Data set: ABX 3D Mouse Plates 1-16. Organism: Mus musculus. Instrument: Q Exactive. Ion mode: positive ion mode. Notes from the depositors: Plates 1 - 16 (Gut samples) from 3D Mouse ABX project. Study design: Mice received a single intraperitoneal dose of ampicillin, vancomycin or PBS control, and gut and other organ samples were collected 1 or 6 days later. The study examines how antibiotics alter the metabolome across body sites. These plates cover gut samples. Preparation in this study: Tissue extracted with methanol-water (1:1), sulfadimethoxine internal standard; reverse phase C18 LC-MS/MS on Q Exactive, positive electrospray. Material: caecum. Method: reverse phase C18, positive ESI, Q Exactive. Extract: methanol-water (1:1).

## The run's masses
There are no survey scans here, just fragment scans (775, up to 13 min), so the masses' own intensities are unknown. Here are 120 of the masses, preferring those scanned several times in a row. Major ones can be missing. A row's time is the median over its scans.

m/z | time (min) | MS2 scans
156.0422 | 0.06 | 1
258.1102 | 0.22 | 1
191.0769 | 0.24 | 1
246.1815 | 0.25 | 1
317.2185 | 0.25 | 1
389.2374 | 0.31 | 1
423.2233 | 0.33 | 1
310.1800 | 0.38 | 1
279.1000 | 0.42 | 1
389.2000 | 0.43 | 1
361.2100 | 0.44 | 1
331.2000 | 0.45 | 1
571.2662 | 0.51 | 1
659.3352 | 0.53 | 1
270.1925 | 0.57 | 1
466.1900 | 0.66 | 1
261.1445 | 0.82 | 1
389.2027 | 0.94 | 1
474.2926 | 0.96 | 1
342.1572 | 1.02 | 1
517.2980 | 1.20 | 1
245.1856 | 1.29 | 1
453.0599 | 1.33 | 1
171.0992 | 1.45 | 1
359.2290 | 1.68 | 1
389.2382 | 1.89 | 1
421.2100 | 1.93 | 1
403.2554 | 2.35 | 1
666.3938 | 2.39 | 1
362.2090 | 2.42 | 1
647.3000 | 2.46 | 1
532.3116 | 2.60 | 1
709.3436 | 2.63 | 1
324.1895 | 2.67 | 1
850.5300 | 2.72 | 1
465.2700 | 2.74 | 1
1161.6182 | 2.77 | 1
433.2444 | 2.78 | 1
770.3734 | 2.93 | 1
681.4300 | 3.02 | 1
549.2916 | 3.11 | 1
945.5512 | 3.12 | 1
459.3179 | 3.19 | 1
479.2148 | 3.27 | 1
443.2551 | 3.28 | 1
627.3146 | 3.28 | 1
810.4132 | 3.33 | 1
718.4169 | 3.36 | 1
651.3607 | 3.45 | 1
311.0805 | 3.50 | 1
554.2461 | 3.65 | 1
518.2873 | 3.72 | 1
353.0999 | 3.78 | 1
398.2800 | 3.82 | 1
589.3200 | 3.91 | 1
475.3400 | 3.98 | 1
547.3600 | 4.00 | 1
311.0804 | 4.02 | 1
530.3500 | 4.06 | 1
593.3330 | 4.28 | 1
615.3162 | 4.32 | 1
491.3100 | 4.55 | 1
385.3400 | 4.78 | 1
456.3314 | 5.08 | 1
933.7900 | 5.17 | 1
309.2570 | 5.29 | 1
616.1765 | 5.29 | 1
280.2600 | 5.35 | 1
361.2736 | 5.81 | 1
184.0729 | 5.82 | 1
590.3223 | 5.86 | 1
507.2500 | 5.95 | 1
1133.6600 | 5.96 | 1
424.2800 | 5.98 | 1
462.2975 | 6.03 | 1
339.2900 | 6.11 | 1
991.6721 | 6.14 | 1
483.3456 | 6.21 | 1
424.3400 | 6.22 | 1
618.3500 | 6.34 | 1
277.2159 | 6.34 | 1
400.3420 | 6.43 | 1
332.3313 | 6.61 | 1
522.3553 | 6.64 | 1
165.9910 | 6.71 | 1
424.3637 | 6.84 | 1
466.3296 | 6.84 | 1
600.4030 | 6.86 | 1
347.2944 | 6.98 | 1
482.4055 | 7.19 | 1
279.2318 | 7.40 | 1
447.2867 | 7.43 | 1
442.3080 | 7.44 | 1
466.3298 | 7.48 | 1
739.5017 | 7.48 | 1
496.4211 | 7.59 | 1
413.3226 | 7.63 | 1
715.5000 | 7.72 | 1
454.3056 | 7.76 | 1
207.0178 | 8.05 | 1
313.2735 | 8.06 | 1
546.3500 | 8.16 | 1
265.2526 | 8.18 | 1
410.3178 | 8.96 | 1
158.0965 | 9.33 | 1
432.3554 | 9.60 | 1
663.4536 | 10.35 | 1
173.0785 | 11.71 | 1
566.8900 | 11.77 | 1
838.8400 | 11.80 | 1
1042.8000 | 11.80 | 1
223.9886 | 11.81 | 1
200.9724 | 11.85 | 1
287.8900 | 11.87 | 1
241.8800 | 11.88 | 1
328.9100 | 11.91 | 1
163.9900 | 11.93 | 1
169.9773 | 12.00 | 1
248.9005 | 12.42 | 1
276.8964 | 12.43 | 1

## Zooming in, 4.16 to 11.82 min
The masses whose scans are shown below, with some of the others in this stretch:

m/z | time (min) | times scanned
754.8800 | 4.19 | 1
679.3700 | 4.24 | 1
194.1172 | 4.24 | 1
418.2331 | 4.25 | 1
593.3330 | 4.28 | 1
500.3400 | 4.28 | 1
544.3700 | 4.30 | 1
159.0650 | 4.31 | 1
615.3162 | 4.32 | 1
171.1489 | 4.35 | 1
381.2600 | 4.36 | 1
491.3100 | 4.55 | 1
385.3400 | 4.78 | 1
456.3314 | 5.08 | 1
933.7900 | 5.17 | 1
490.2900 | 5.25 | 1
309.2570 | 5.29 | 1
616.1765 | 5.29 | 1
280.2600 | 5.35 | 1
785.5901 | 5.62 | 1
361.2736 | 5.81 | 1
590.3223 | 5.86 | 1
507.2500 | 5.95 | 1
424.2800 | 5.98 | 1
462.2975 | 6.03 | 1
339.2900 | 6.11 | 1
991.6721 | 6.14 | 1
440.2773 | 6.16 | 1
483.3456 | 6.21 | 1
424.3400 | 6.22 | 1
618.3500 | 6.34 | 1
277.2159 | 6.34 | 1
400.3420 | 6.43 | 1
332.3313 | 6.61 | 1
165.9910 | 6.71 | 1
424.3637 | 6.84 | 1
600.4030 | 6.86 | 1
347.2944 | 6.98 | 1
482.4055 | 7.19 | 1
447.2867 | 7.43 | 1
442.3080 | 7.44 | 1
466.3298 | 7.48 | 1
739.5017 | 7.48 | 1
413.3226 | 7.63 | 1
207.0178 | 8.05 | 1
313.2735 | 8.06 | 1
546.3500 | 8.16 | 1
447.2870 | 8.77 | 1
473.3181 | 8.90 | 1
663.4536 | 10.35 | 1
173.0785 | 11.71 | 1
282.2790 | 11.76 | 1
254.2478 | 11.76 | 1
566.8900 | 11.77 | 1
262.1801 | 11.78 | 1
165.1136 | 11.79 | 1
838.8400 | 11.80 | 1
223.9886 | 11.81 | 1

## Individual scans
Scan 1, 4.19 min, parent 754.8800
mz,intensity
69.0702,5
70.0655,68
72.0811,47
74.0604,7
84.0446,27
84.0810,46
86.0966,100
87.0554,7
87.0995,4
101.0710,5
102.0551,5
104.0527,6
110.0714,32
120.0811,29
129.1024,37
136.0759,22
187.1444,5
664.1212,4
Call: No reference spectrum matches. No formula scored well. Small ions: 136.0759 C8H10NO+, 129.1024 C6H13N2O+, 120.0811 C8H10N+, 110.0714 C5H8N3+, 102.0551 C4H8NO2+, 101.0710 C4H9N2O+, 87.0554 C3H7N2O+, 86.0966 C5H12N+, 84.0810 C5H10N+, 84.0446 C4H6NO+, 74.0604 C3H8NO+, 72.0811 C4H10N+, 70.0655 C4H8N+, 69.0702 C5H9+.

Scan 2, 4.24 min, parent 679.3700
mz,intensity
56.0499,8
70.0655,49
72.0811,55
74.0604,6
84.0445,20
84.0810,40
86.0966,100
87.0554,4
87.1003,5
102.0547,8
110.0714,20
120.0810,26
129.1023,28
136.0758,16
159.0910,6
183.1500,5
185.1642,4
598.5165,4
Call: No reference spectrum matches. No formula scored well. Small ions: 136.0758 C8H10NO+, 129.1023 C6H13N2O+, 120.0810 C8H10N+, 110.0714 C5H8N3+, 102.0547 C4H8NO2+, 86.0966 C5H12N+, 84.0810 C5H10N+, 84.0445 C4H6NO+, 74.0604 C3H8NO+, 72.0811 C4H10N+, 70.0655 C4H8N+, 56.0499 C3H6N+.

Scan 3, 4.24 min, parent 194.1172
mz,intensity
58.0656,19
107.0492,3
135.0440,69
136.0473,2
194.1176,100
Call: Tentatively (4-carboxyphenyl)methyl-trimethylazanium, C[N+](C)(C)Cc1ccc(C(=O)O)cc1 (C11H16NO2, [M]+). Confidence 0.58.
Peak assignments: 58.0656 C3H8N+; 107.0492 C7H7O+; 135.0440 C8H7O2+; 194.1176 C11H16NO2+ precursor
Structure candidates for C11H16NO2 [M]+, most likely first: (4-carboxyphenyl)methyl-trimethylazanium, C[N+](C)(C)Cc1ccc(C(=O)O)cc1 (0.58); (3-carboxyphenyl)methyl-trimethylazanium, C[N+](C)(C)Cc1cccc(C(=O)O)c1 (0.06); not listed (0.36)

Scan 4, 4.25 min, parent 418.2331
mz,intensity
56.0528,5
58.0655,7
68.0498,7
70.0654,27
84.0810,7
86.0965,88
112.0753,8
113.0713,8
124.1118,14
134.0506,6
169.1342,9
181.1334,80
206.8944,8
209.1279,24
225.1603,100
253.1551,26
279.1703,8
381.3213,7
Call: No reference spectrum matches. Formula candidates: C22H32N3O5+ 0.65. The first would be C22H31N3O5 as [M+H]+. Under C22H32N3O5+: assigned ions: 279.1703 C15H23N2O3+, 253.1551 C13H21N2O3+, 225.1603 C12H21N2O2+, 209.1279 C11H17N2O2+, 181.1334 C10H17N2O+, 169.1342 C9H17N2O+, 124.1118 C8H14N+, 113.0713 C5H9N2O+, 112.0753 C6H10NO+, 86.0965 C5H12N+, 84.0810 C5H10N+, 70.0654 C4H8N+, 68.0498 C4H6N+, 58.0655 C3H8N+.

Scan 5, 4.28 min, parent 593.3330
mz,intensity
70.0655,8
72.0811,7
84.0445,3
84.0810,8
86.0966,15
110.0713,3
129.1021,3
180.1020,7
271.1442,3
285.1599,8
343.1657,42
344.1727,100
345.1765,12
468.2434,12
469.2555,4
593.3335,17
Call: Likely formula C33H44N4O6 ([M+H]+, ion C33H45N4O6+). Confidence 0.73. Likely class: Tetrapyrroles and derivatives.
Peak assignments: 70.0655 C4H8N+; 72.0811 C4H10N+; 84.0810 C5H10N+; 86.0966 C5H12N+; 180.1020 C10H14NO2+; 285.1599 C17H21N2O2+; 343.1657 C19H23N2O4+; 344.1727 C19H24N2O4+•; 593.3335 C33H45N4O6+ precursor
Structure candidates for C33H44N4O6 [M+H]+, most likely first: CCC1=C(C)C(Cc2[nH]c(C=C3N=C(CC4NC(=O)C(C)C4CC)C(C)=C3CCC(=O)O)c(CCC(=O)O)c2C)NC1=O (in silico) (0.16); not listed (0.84)

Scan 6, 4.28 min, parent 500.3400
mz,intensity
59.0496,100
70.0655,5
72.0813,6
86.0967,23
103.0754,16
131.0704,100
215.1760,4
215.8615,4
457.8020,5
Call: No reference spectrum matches. Formula candidates: C27H50NO5S+ 0.67. Under C27H50NO5S+: peaks explained: 131.0704 C6H11O3+, 103.0754 C5H11O2+, 86.0967 C5H12N+, 72.0813 C4H10N+, 70.0655 C4H8N+, 59.0496 C3H7O+.

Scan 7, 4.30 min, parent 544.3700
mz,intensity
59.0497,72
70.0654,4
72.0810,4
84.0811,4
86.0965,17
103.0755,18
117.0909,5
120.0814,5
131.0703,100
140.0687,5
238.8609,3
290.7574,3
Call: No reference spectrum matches. Formula candidates: C25H54NO11+ 0.53. Under C25H54NO11+: fragments: 131.0703 C6H11O3+, 117.0909 C6H13O2+, 103.0755 C5H11O2+, 59.0497 C3H7O+.

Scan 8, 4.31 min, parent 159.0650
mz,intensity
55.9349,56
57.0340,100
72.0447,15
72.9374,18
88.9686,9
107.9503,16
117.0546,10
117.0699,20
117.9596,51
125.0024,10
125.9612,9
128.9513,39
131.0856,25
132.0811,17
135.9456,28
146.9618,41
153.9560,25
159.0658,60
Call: Likely formula C7H10O4 ([M+H]+, ion C7H11O4+).

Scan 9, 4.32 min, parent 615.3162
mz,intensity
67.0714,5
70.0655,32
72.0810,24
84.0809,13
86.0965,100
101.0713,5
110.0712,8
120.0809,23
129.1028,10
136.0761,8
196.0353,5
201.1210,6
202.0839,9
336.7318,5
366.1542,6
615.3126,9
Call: Comes out with scan 5, and the two masses fit one molecule, C33H44N4O6, as [M+H]+ there and [M+Na]+ here. From this scan alone: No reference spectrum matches. No formula scored well. Small ions: 136.0761 C8H10NO+, 129.1028 C6H13N2O+, 120.0809 C8H10N+, 110.0712 C5H8N3+, 101.0713 C4H9N2O+, 86.0965 C5H12N+, 84.0809 C5H10N+, 72.0810 C4H10N+, 70.0655 C4H8N+.

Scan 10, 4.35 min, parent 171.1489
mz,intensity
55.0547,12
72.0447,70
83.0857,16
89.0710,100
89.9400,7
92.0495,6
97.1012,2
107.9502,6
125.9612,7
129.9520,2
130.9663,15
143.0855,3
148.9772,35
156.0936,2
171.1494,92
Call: Likely formula C9H18N2O ([M+H]+, ion C9H19N2O+). Confidence 0.88.
Peak assignments: 55.0547 C4H7+; 72.0447 C3H6NO+; 83.0857 C6H11+; 89.0710 C3H9N2O+; 92.0495 C6H6N+; 171.1494 C9H19N2O+ precursor
Structure candidates for C9H18N2O [M+H]+, most likely first: 3-Cyclohexyl-1,1-dimethylurea, CN(C)C(=O)NC1CCCCC1 (0.28); not listed (0.72)

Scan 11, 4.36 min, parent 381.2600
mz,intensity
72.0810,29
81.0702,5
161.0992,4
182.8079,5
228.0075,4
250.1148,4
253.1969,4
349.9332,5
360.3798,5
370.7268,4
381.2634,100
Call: Tentative composition C20H38NaO5+. A better scan would help confirm this.

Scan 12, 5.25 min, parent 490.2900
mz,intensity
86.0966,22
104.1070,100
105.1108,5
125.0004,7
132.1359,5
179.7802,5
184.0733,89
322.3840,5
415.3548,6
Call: Likely formula C24H44NO7P ([M+H]+, ion C24H45NO7P+). Confidence 0.98. Likely class: Glycerophospholipids.
Peak assignments: 86.0966 C5H12N+; 104.1070 C5H14NO+; 125.0004 C2H6O4P+; 184.0733 C5H15NO4P+

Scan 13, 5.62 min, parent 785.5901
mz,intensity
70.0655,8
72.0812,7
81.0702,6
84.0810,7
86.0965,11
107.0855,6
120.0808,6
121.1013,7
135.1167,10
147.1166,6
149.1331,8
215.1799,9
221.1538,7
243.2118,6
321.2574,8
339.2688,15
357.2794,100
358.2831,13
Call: [2M+H]+, C24H40O4, CC(CCC(=O)O)C1CCC2C3CCC4CC(O)CCC4(C)C3CC(O)C12C, Deoxycholic acid [level 2] Alternative with the same formula: ChenoDeoxyCholic acid (CC(CCC(=O)O)C1CCC2C3C(O)CC4CC(O)CCC4(C)C3CCC12C). Compound class: Lipids and lipid-like molecules / Steroids and steroid derivatives.
Peak assignments: 81.0702 C6H9+; 107.0855 C8H11+; 121.1013 C9H13+; 135.1167 C10H15+; 147.1166 C11H15+; 149.1331 C11H17+; 215.1799 C16H23+; 221.1538 C14H21O2+; 243.2118 C18H27+; 321.2574 C24H33+; 339.2688 C24H35O+; 357.2794 C24H37O2+

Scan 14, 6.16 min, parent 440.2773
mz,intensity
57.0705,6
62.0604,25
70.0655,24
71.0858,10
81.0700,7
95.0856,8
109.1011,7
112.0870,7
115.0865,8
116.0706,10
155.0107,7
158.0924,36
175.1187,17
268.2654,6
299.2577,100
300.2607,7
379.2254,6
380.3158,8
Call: lysophosphatidylethanolamine; LPE 15:0; C20H42NO7P; [M+H]+.
Peak assignments: 57.0705 C4H9+; 62.0604 C2H8NO+; 70.0655 C4H8N+; 71.0858 C5H11+; 81.0700 C6H9+; 95.0856 C7H11+; 109.1011 C8H13+; 116.0706 C5H10NO2+; 155.0107 C3H8O5P+; 299.2577 C18H35O3+; 379.2254 C18H36O6P+

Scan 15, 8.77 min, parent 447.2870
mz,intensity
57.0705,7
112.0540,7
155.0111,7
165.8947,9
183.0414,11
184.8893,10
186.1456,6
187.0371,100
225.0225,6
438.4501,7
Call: The ion is C28H40NaO3+. Confidence 0.97. Likely class: Prenol lipids. Another ion of the same compound would help confirm this.
Peak assignments: 57.0705 C4H9+; 183.0414 C10H8NaO2+; 187.0371 C9H8NaO3+

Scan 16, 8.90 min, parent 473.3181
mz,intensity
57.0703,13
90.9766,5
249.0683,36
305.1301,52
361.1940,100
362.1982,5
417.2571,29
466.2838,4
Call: Likely formula C29H45O3P ([M+H]+, ion C29H46O3P+). Confidence 0.92. Likely class: Benzene and substituted derivatives.
Peak assignments: 57.0703 C4H9+; 249.0683 C13H14O3P+; 305.1301 C17H22O3P+; 361.1940 C21H30O3P+; 417.2571 C25H38O3P+
Structure candidates for C29H45O3P [M+H]+, most likely first: CC(C)(C)c1ccc(OP(C)(=O)Oc2ccc(C(C)(C)C)cc2C(C)(C)C)c(C(C)(C)C)c1 (0.25); bis(2,4-ditert-butylphenyl) methyl phosphite, COP(Oc1ccc(C(C)(C)C)cc1C(C)(C)C)Oc1ccc(C(C)(C)C)cc1C(C)(C)C (0.14); Cc1cc(C(C)(C)C)c(OP(O)Oc2ccc(C(C)(C)C)cc2C(C)(C)C)c(C(C)(C)C)c1 (0.11); not listed (0.50)

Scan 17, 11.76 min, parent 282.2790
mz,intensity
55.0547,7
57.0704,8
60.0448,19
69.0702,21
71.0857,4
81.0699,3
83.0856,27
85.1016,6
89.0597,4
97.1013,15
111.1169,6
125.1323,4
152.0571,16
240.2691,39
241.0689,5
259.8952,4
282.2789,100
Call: The ion is C18H36NO+. Confidence 1.00.
Peak assignments: 55.0547 C4H7+; 57.0704 C4H9+; 60.0448 C2H6NO+; 69.0702 C5H9+; 71.0857 C5H11+; 81.0699 C6H9+; 83.0856 C6H11+; 85.1016 C6H13+; 97.1013 C7H13+; 111.1169 C8H15+; 125.1323 C9H17+; 240.2691 C16H34N+; 282.2789 C18H36NO+ precursor
Structure candidates, most likely first: N-[(E)-hexadec-2-enyl]acetamide, CCCCCCCCCCCCCC=CCNC(C)=O as [M+H]+ (0.44); N-[(2S,3R)-3-hydroxyhexadecan-2-yl]acetamide, CCCCCCCCCCCCCC(O)C(C)NC(C)=O as [M+H-H2O]+ (0.08); not listed (0.48)

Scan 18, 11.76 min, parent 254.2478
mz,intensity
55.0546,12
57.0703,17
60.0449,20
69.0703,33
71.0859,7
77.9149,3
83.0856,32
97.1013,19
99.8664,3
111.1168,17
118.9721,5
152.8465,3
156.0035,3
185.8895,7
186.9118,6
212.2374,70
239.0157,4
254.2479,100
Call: The ion is C16H32NO+. Confidence 1.00.
Peak assignments: 55.0546 C4H7+; 57.0703 C4H9+; 60.0449 C2H6NO+; 69.0703 C5H9+; 71.0859 C5H11+; 83.0856 C6H11+; 97.1013 C7H13+; 111.1168 C8H15+; 212.2374 C14H30N+; 254.2479 C16H32NO+ precursor

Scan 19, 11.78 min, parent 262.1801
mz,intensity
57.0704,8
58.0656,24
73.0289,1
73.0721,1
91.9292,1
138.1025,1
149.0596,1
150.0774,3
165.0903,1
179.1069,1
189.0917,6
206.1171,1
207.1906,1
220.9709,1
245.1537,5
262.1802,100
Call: The ion is C16H24NO2+. Confidence 1.00.
Peak assignments: 57.0704 C4H9+; 58.0656 C3H8N+; 73.0289 C3H5O2+; 149.0596 C9H9O2+; 165.0903 C10H13O2+; 179.1069 C11H15O2+; 189.0917 C12H13O2+; 245.1537 C16H21O2+; 262.1802 C16H24NO2+ precursor

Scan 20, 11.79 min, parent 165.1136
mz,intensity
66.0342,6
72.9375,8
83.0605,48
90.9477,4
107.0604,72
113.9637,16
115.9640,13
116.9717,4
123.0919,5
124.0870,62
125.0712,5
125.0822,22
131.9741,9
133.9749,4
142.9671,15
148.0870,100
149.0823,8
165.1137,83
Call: The ion is C8H13N4+. Confidence 1.00.
Peak assignments: 66.0342 C4H4N+; 83.0605 C4H7N2+; 107.0604 C6H7N2+; 123.0919 C7H11N2+; 124.0870 C6H10N3+; 125.0822 C5H9N4+; 148.0870 C8H10N3+; 149.0823 C7H9N4+; 165.1137 C8H13N4+ precursor

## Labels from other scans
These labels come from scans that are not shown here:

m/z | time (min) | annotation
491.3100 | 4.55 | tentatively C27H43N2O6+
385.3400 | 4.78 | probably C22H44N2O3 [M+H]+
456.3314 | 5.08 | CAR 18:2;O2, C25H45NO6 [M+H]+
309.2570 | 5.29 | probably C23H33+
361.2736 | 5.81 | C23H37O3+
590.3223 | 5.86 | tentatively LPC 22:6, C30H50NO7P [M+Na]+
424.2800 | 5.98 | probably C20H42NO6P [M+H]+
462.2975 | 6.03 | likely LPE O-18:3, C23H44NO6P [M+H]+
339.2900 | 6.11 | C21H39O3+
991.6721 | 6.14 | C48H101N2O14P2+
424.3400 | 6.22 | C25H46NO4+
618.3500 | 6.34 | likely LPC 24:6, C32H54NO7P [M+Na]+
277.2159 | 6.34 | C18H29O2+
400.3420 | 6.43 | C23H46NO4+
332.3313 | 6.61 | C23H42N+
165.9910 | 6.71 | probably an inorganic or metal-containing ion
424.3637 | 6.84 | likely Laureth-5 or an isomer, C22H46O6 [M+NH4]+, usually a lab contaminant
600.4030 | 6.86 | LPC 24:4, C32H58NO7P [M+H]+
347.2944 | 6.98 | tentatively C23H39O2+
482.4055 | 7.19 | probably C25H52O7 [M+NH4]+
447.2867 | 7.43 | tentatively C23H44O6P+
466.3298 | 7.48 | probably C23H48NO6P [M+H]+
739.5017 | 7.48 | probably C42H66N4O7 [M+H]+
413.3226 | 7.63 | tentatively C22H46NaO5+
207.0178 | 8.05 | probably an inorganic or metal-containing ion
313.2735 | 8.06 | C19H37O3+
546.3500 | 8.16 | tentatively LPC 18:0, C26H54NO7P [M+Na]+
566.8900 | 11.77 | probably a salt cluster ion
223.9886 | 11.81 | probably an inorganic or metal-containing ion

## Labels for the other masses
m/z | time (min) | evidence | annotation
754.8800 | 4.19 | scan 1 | no label
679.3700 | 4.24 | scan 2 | no label
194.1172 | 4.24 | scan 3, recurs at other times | tentatively (4-carboxyphenyl)methyl-trimethylazanium, C11H16NO2 [M]+, usually a lab contaminant (perhaps background, or a peak's tail)
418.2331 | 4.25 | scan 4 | no label
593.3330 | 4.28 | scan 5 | probably C33H44N4O6 [M+H]+
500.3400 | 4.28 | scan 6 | no label
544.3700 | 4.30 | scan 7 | no label
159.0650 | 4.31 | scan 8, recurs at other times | probably C7H10O4 [M+H]+ (perhaps background, or a peak's tail)
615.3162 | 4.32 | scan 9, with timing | probably [M+Na]+ of the molecule that gives 593.3330 (C33H44N4O6)
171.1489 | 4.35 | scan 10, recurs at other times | probably C9H18N2O [M+H]+ (perhaps background, or a peak's tail)
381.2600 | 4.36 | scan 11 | tentatively C20H38NaO5+
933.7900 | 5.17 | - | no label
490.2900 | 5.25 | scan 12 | probably C24H44NO7P [M+H]+
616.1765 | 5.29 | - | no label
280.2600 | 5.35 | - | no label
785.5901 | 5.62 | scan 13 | putatively Deoxycholic acid or an isomer, C24H40O4 [2M+H]+
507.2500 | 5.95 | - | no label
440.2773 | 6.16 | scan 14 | LPE 15:0, C20H42NO7P [M+H]+
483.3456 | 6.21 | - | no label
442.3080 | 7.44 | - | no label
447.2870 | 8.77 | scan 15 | probably C28H40NaO3+
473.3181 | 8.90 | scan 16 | probably C29H45O3P [M+H]+
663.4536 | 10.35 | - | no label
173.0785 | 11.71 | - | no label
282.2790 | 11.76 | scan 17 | C18H36NO+
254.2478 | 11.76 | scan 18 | C16H32NO+
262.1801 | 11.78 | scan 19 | C16H24NO2+
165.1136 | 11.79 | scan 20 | C8H13N4+
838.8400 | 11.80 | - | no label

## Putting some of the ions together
- At 4.28 min, 2 masses probably come from one molecule, C33H44N4O6: 593.3330 [M+H]+ and 615.3162 [M+Na]+.